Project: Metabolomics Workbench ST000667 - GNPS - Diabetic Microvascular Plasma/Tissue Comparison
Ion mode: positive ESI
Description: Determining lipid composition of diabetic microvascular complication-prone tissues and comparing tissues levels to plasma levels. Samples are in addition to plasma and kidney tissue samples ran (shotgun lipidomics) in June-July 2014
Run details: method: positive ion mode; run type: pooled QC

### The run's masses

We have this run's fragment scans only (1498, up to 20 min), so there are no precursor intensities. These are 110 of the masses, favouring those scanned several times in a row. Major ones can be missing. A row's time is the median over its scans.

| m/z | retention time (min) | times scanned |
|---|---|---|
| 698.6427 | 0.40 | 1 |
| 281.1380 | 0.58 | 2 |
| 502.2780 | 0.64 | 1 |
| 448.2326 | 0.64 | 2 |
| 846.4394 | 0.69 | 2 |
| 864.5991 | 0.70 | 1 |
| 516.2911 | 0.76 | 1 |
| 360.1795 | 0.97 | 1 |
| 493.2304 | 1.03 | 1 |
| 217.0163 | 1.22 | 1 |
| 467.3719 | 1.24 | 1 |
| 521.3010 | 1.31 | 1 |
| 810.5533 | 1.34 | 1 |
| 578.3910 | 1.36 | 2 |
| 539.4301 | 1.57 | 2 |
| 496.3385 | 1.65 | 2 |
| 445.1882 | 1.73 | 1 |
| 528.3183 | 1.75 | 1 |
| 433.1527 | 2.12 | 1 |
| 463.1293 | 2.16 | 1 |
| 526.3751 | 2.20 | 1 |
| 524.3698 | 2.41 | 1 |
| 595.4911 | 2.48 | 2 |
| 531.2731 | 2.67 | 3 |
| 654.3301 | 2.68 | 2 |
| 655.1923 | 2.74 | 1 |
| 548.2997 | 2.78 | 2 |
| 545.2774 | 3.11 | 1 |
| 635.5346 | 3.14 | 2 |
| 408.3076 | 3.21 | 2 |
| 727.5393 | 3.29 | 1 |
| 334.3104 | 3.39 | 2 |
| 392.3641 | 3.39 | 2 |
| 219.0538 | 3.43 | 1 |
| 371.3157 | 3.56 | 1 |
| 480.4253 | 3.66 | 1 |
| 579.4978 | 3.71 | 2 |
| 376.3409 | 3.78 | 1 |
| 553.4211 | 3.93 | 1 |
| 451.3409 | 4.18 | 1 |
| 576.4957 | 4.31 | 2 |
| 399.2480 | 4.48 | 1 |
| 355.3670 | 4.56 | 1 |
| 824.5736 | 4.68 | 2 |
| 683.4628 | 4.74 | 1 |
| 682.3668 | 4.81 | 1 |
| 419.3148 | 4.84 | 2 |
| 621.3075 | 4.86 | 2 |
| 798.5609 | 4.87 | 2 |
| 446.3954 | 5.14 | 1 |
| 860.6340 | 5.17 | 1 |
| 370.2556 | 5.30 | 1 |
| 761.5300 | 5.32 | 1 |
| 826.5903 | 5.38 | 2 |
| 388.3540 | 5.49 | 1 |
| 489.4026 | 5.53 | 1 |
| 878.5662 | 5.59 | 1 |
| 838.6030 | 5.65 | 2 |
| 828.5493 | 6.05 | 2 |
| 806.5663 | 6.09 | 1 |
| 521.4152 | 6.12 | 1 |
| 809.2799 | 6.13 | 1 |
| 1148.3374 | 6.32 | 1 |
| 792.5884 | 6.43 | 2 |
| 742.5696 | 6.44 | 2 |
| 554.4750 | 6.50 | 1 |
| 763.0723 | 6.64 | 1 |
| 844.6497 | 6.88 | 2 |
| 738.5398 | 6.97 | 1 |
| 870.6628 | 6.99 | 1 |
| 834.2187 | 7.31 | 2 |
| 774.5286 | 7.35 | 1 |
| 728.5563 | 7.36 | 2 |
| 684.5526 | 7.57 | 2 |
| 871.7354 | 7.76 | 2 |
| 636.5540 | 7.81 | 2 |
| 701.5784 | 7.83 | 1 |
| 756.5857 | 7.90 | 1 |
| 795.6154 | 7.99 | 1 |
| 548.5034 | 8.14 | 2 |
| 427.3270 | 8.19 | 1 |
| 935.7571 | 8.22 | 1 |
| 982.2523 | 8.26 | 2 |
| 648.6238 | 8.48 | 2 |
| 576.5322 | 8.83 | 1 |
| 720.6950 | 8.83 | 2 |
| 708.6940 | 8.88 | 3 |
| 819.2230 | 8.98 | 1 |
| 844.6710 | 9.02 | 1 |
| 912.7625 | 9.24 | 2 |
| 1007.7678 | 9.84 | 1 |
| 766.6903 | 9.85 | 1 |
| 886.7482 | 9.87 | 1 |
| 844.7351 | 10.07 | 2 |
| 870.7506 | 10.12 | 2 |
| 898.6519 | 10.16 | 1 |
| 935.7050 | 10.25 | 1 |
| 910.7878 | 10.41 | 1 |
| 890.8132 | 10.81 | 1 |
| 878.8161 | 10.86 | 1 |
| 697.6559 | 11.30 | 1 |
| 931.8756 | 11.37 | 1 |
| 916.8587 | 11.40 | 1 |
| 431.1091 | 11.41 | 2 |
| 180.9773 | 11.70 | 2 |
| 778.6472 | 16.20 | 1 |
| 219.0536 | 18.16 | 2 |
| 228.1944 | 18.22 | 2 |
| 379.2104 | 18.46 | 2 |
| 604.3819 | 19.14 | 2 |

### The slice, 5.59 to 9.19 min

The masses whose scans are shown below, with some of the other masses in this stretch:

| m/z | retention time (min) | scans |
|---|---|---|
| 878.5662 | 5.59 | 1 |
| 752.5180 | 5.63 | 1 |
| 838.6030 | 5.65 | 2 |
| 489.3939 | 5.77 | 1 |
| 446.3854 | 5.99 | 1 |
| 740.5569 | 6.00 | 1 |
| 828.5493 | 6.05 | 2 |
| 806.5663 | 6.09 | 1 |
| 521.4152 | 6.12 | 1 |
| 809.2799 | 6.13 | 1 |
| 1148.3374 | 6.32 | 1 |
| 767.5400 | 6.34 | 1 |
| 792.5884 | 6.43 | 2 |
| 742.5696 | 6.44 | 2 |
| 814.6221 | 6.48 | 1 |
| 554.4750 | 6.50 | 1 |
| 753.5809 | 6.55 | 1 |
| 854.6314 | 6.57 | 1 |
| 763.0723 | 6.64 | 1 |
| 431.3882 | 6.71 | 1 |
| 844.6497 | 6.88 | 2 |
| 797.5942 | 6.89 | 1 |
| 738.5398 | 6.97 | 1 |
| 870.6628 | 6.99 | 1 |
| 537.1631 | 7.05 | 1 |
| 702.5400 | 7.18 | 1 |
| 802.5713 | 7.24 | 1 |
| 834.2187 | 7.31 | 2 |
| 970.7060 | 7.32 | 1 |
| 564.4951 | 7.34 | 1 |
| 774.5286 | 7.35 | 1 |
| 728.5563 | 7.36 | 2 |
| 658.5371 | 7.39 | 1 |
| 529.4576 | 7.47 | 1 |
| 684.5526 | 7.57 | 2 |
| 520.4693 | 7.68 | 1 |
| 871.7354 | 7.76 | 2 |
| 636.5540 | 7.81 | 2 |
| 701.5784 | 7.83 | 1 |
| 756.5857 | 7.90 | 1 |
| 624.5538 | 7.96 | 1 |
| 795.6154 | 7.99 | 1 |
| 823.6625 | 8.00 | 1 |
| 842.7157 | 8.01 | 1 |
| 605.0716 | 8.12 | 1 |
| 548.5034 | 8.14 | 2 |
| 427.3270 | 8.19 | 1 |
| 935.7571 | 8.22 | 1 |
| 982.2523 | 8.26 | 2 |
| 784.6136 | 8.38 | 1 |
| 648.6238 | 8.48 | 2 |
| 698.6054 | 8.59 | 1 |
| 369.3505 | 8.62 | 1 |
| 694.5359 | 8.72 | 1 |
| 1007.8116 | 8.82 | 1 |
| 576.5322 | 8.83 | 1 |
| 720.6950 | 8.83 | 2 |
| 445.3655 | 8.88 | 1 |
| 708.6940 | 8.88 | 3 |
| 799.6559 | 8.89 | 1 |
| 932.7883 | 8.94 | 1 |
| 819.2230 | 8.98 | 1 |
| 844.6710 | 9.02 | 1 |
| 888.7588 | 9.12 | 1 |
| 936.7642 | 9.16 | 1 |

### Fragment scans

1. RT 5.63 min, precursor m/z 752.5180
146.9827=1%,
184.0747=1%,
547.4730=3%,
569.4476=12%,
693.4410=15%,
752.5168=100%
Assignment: Composition C40H76NNaO8P+; not identified further.

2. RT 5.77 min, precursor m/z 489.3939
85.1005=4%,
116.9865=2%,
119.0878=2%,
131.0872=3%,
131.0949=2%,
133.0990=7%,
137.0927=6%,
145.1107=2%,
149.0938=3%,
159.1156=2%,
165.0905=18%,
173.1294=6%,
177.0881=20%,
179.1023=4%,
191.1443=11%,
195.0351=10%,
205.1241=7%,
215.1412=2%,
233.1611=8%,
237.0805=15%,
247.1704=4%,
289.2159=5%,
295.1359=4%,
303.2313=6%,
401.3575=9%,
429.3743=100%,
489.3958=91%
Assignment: Composition C31H53O4+; not identified further. This scan alone may not settle the call.
Fragment ions:
  489.3958 C31H53O4+ (precursor)
  429.3743 C29H49O2+
  303.2313 C20H31O2+
  289.2159 C19H29O2+
  247.1704 C16H23O2+
  205.1241 C13H17O2+
  191.1443 C13H19O+
  165.0905 C10H13O2+

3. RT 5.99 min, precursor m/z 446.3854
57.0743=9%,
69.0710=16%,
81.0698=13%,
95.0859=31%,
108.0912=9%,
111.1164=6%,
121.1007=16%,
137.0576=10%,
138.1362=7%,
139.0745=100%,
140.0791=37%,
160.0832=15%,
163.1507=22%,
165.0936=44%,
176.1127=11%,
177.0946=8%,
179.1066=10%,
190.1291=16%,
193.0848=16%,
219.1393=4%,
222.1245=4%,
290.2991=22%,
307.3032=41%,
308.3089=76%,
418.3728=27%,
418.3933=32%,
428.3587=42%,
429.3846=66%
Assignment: Losses from the precursor: CO to 418.3933. Fragments with one fitting formula: 111.1164 C8H15+, 95.0859 C7H11+, 81.0698 C6H9+, 69.0710 C5H9+. Formula: undetermined. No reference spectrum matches.

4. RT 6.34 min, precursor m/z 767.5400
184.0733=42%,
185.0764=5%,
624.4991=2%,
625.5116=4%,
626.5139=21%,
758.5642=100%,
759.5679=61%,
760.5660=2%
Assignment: Ion formula probably C43H77NO8P+. The selected precursor is its M+1 isotope peak.

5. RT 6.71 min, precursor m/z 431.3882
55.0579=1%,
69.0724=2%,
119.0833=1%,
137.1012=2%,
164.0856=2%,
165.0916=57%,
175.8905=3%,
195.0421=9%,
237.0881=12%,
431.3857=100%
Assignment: Tentative formulas, best first: C29H51O2+ 0.10. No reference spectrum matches.

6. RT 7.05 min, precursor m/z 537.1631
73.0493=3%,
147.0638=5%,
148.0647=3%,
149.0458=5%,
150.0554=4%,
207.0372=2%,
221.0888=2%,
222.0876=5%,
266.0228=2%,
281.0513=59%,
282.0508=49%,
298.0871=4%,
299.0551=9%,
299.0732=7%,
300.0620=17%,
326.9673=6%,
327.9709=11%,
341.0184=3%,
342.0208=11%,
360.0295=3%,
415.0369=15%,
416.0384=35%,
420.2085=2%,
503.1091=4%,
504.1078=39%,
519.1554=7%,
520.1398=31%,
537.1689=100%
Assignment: Losses from the precursor: NH3 to 520.1398, H2O to 519.1554. Formula: undetermined. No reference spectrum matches.

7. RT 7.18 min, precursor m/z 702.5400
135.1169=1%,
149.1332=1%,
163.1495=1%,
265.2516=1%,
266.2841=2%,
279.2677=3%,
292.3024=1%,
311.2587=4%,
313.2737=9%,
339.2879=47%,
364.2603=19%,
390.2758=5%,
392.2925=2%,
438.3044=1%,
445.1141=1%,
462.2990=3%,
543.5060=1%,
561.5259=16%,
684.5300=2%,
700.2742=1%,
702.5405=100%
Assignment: Composition C39H77NO7P+; not identified further. Class: Glycerophospholipids.
Fragment ions:
  702.5405 C39H77NO7P+ (precursor)
  561.5259 C37H69O3+
  462.2990 C23H45NO6P+
  392.2925 C20H43NO4P+
  390.2758 C20H41NO4P+
  364.2603 C18H39NO4P+
  313.2737 C19H37O3+
  311.2587 C19H35O3+
  279.2677 C19H35O+
  266.2841 C18H36N+

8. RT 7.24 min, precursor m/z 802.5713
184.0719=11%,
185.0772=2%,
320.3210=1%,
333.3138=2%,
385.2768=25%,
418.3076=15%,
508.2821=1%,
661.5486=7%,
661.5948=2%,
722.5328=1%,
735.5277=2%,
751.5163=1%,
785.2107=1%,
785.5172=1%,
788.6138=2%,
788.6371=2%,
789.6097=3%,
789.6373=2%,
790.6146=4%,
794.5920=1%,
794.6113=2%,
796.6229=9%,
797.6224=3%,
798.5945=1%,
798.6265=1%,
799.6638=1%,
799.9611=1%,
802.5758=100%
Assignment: Ion formula probably C47H81NO7P+. This scan alone may not settle the call.
Fragment ions:
  802.5758 C47H81NO7P+ (precursor)
  661.5948 C46H77O2+
  508.2821 C27H43NO6P+
  418.3076 C22H45NO4P+
  385.2768 C25H37O3+

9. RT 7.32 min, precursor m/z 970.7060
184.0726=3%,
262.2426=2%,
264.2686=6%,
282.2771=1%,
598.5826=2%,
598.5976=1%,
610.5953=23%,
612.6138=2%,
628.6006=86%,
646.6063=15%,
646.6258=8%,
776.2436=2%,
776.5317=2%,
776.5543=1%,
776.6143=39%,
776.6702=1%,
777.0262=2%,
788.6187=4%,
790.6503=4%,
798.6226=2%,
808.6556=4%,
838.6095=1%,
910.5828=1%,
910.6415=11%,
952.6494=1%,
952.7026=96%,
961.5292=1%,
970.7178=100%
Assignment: Losses from the precursor: H2O to 952.7026, C12H20O10 to 646.6063. Formula: undetermined. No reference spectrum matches.

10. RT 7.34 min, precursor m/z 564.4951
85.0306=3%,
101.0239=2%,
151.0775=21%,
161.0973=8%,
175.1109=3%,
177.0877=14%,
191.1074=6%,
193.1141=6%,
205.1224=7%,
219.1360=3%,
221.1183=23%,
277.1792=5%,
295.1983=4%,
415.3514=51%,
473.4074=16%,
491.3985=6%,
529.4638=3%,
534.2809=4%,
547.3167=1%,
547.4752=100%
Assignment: Ion C35H66NO4+, likely [M+NH4]+ of C35H62O4; structure open. This scan alone may not settle the call.
Fragment ions:
  547.4752 C35H63O4+
  277.1792 C17H25O3+
  221.1183 C13H17O3+
  205.1224 C13H17O2+
  191.1074 C12H15O2+
  161.0973 C11H13O+
Possible structures for C35H62O4 [M+NH4]+ (probability):
  0.23 CCCCCCCCCCCCCCCCCCOC(=O)CC(O)c1cc(C(C)(C)C)c(O)c(C(C)(C)C)c1
  0.03 CCCCCCCCCCCCCCCCCCOC(=O)C(CO)c1cc(C(C)(C)C)c(O)c(C(C)(C)C)c1
  0.03 CCCCCCCCCCCCCCCCCCOC(=O)C(O)Cc1cc(C(C)(C)C)c(O)c(C(C)(C)C)c1
  0.03 CCCCCCCCCCCCCCCCCCOC(=O)CCc1cc(C(C)(C)C)c(OO)c(C(C)(C)C)c1
  0.68 something else

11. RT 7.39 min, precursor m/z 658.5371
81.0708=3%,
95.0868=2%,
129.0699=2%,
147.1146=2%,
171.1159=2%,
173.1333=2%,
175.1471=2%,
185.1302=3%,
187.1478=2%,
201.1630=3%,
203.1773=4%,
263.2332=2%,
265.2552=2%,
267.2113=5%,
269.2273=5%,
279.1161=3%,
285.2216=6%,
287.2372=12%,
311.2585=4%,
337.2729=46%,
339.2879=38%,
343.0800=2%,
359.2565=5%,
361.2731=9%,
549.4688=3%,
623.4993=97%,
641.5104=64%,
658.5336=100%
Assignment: Tentative formulas, best first: C36H72N3O7+ 0.23. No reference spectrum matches.

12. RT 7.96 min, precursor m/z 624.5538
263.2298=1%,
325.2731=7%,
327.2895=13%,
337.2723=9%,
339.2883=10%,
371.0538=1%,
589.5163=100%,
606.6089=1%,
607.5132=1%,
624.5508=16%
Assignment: Composition C38H74NO5+; not identified further. This scan alone may not settle the call.

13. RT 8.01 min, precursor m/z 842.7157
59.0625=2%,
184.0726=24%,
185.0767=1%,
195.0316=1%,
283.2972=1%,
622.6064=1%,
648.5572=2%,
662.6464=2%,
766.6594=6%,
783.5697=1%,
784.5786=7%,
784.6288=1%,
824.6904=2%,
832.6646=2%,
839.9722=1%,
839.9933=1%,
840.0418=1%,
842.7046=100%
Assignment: Ion formula probably C49H98N2O6P+. The selected precursor is its M+1 isotope peak.

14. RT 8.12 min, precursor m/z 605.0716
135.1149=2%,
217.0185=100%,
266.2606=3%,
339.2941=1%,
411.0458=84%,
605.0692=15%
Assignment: Tentative formulas, best first: C30H24Cl2NaO8+ 0.09. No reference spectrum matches.

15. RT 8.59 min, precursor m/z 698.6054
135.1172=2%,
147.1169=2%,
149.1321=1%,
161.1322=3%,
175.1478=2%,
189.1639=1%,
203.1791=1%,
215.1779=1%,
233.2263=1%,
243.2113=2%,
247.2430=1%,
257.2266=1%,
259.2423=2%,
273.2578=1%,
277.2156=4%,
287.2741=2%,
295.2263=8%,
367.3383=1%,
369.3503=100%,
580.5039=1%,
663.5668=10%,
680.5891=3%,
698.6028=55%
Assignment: Tentative formulas, best first: C45H80NO4+ 0.75. Under C45H80NO4+: peaks explained: 369.3503 C27H45+, 295.2263 C18H31O3+. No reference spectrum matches.

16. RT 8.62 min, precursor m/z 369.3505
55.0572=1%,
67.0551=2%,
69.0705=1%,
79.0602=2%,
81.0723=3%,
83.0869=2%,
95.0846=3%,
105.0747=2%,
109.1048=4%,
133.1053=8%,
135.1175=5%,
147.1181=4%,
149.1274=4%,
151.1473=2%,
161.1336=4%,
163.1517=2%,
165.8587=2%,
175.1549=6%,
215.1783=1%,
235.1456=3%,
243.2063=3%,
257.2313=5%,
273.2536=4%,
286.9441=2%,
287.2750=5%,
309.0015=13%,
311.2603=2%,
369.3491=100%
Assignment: Fragments with one fitting formula: 161.1336 C12H17+, 147.1181 C11H15+, 135.1175 C10H15+, 69.0705 C5H9+, 67.0551 C5H7+. Formula: undetermined. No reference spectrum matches.

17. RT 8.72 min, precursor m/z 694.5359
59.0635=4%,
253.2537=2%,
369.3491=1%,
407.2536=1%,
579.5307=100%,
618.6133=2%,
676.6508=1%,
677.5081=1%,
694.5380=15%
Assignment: Ion formula probably C37H77NO8P+. This ion alone may not settle the call.

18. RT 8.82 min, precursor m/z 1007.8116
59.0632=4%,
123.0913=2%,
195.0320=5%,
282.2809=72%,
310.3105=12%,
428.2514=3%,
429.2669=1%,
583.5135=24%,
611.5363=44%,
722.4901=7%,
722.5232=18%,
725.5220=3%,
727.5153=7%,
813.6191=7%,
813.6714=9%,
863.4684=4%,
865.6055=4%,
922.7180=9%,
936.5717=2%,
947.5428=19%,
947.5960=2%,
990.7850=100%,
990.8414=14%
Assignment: Ion formula probably C59H112N2O8P+.
Fragment ions:
  813.6191 C45H86N2O8P+
  722.5232 C42H75O7P+•
  310.3105 C20H40NO+
  282.2809 C18H36NO+
Possible structures for C59H108NO8P [M+NH4]+ (probability):
  0.27 CCCCCC=CCC=CCC=CCC=CCCCC(=O)OC(COC=CCCCCCCCCCCCCCCCC)COP(=O)(O)OCCNC(=O)CCCCCCCCCCCCCCC
  0.07 CCC=CCC=CCC=CCC=CCC=CCCCCCCCCCCCCCCCCCCCCCC(=O)OCC(O)COP(=O)(O)OCCNC(=O)CCCCCCCCCCCCCCC
  0.66 something else

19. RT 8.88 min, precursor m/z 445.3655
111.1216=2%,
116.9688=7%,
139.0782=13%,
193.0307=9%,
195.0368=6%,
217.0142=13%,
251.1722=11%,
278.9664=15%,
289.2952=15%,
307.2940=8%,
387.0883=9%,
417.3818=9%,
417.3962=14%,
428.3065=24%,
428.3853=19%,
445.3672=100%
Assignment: Ion formula probably C29H49O3+. The call may need more than this one scan.

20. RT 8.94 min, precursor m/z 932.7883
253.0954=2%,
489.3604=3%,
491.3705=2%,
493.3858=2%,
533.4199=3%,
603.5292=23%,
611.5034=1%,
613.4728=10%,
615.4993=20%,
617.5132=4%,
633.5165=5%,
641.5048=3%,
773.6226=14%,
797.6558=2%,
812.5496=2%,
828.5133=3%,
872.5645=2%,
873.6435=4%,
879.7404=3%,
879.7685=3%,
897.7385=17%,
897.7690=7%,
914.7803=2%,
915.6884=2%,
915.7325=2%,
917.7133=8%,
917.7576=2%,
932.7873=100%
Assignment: Composition C57H106NO8+; not identified further.

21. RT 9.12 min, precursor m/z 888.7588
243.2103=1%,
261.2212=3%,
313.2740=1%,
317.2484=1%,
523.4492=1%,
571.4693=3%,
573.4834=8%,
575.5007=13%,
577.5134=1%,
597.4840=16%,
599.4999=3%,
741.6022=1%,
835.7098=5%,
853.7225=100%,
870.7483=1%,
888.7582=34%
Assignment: Composition C55H102NO7+; not identified further. This scan alone may not settle the call.

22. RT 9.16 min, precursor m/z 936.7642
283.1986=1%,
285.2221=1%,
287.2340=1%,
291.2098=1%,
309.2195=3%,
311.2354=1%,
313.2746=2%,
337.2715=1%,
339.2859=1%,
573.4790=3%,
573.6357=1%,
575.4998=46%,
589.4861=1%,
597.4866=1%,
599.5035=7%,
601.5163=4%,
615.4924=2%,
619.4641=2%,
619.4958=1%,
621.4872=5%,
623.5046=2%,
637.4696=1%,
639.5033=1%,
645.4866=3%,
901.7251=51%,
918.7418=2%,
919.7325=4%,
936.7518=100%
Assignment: Ion formula probably C59H102NO7+.
Fragment ions:
  901.7251 C59H97O6+
  621.4872 C41H65O4+
  599.5035 C39H67O4+
  313.2746 C19H37O3+

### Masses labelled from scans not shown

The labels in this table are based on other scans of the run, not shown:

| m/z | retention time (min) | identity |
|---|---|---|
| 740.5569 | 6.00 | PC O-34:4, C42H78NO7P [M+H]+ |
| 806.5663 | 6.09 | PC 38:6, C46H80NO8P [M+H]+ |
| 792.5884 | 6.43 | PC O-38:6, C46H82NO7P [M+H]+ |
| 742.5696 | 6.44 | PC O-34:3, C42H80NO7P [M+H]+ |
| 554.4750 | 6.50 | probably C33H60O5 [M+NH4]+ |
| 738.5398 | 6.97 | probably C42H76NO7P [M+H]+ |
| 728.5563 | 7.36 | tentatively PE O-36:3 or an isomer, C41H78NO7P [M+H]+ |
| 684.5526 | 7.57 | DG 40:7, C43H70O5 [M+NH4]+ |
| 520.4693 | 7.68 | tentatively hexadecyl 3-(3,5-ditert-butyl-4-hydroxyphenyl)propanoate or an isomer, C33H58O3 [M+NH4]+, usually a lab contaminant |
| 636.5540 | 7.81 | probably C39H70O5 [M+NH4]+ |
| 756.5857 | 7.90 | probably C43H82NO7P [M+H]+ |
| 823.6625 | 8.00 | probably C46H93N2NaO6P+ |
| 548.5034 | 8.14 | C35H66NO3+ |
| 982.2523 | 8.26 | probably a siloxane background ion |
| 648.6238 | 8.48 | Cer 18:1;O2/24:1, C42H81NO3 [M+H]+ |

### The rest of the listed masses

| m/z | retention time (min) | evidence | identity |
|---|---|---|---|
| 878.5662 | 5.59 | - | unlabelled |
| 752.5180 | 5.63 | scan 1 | probably C40H76NNaO8P+ |
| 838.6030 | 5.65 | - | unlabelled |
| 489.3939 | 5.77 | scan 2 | probably C31H53O4+ |
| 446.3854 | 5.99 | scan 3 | unlabelled |
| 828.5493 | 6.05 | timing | probably [M+Na]+ of the molecule that gives 806.5663 (PC 38:6) |
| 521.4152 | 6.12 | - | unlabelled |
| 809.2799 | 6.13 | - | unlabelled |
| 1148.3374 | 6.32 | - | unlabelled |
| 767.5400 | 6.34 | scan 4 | perhaps an isotope peak of C43H77NO8P+ |
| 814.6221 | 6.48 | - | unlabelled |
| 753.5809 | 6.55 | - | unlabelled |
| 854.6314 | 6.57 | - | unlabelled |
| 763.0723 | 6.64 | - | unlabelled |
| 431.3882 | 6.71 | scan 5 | unlabelled |
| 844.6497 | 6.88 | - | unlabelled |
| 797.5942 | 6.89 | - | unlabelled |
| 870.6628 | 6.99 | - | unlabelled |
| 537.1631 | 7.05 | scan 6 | unlabelled |
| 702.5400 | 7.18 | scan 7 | C39H77NO7P+ |
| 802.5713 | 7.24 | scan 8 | tentatively C47H81NO7P+ |
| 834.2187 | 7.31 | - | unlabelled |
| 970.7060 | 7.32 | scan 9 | unlabelled |
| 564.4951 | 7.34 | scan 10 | probably C35H62O4 [M+NH4]+ |
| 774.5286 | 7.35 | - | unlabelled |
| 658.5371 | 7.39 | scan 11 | unlabelled |
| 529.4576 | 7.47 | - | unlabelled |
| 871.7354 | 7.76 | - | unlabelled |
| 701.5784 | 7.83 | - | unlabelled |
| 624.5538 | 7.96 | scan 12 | probably C38H74NO5+ |
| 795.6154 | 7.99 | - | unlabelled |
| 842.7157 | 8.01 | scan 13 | perhaps an isotope peak of C49H98N2O6P+ |
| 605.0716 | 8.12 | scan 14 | unlabelled |
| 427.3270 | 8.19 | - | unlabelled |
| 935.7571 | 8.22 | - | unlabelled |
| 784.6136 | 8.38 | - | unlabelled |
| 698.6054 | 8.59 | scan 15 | unlabelled |
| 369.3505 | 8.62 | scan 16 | unlabelled |
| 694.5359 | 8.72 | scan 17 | tentatively C37H77NO8P+ |
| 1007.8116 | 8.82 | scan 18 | tentatively C59H112N2O8P+ |
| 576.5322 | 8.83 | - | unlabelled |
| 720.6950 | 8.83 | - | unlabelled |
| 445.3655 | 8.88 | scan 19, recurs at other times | tentatively C29H49O3+ (perhaps background, or a peak's tail) |
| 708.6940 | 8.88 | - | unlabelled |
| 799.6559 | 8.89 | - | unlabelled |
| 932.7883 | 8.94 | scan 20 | probably C57H106NO8+ |
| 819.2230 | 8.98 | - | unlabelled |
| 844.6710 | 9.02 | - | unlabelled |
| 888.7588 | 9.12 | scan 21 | probably C55H102NO7+ |
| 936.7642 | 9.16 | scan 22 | tentatively C59H102NO7+ |

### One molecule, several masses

- At 6.09 min, 2 masses probably come from one molecule, PC 38:6 (C46H80NO8P): 806.5663 [M+H]+ and 828.5493 [M+Na]+.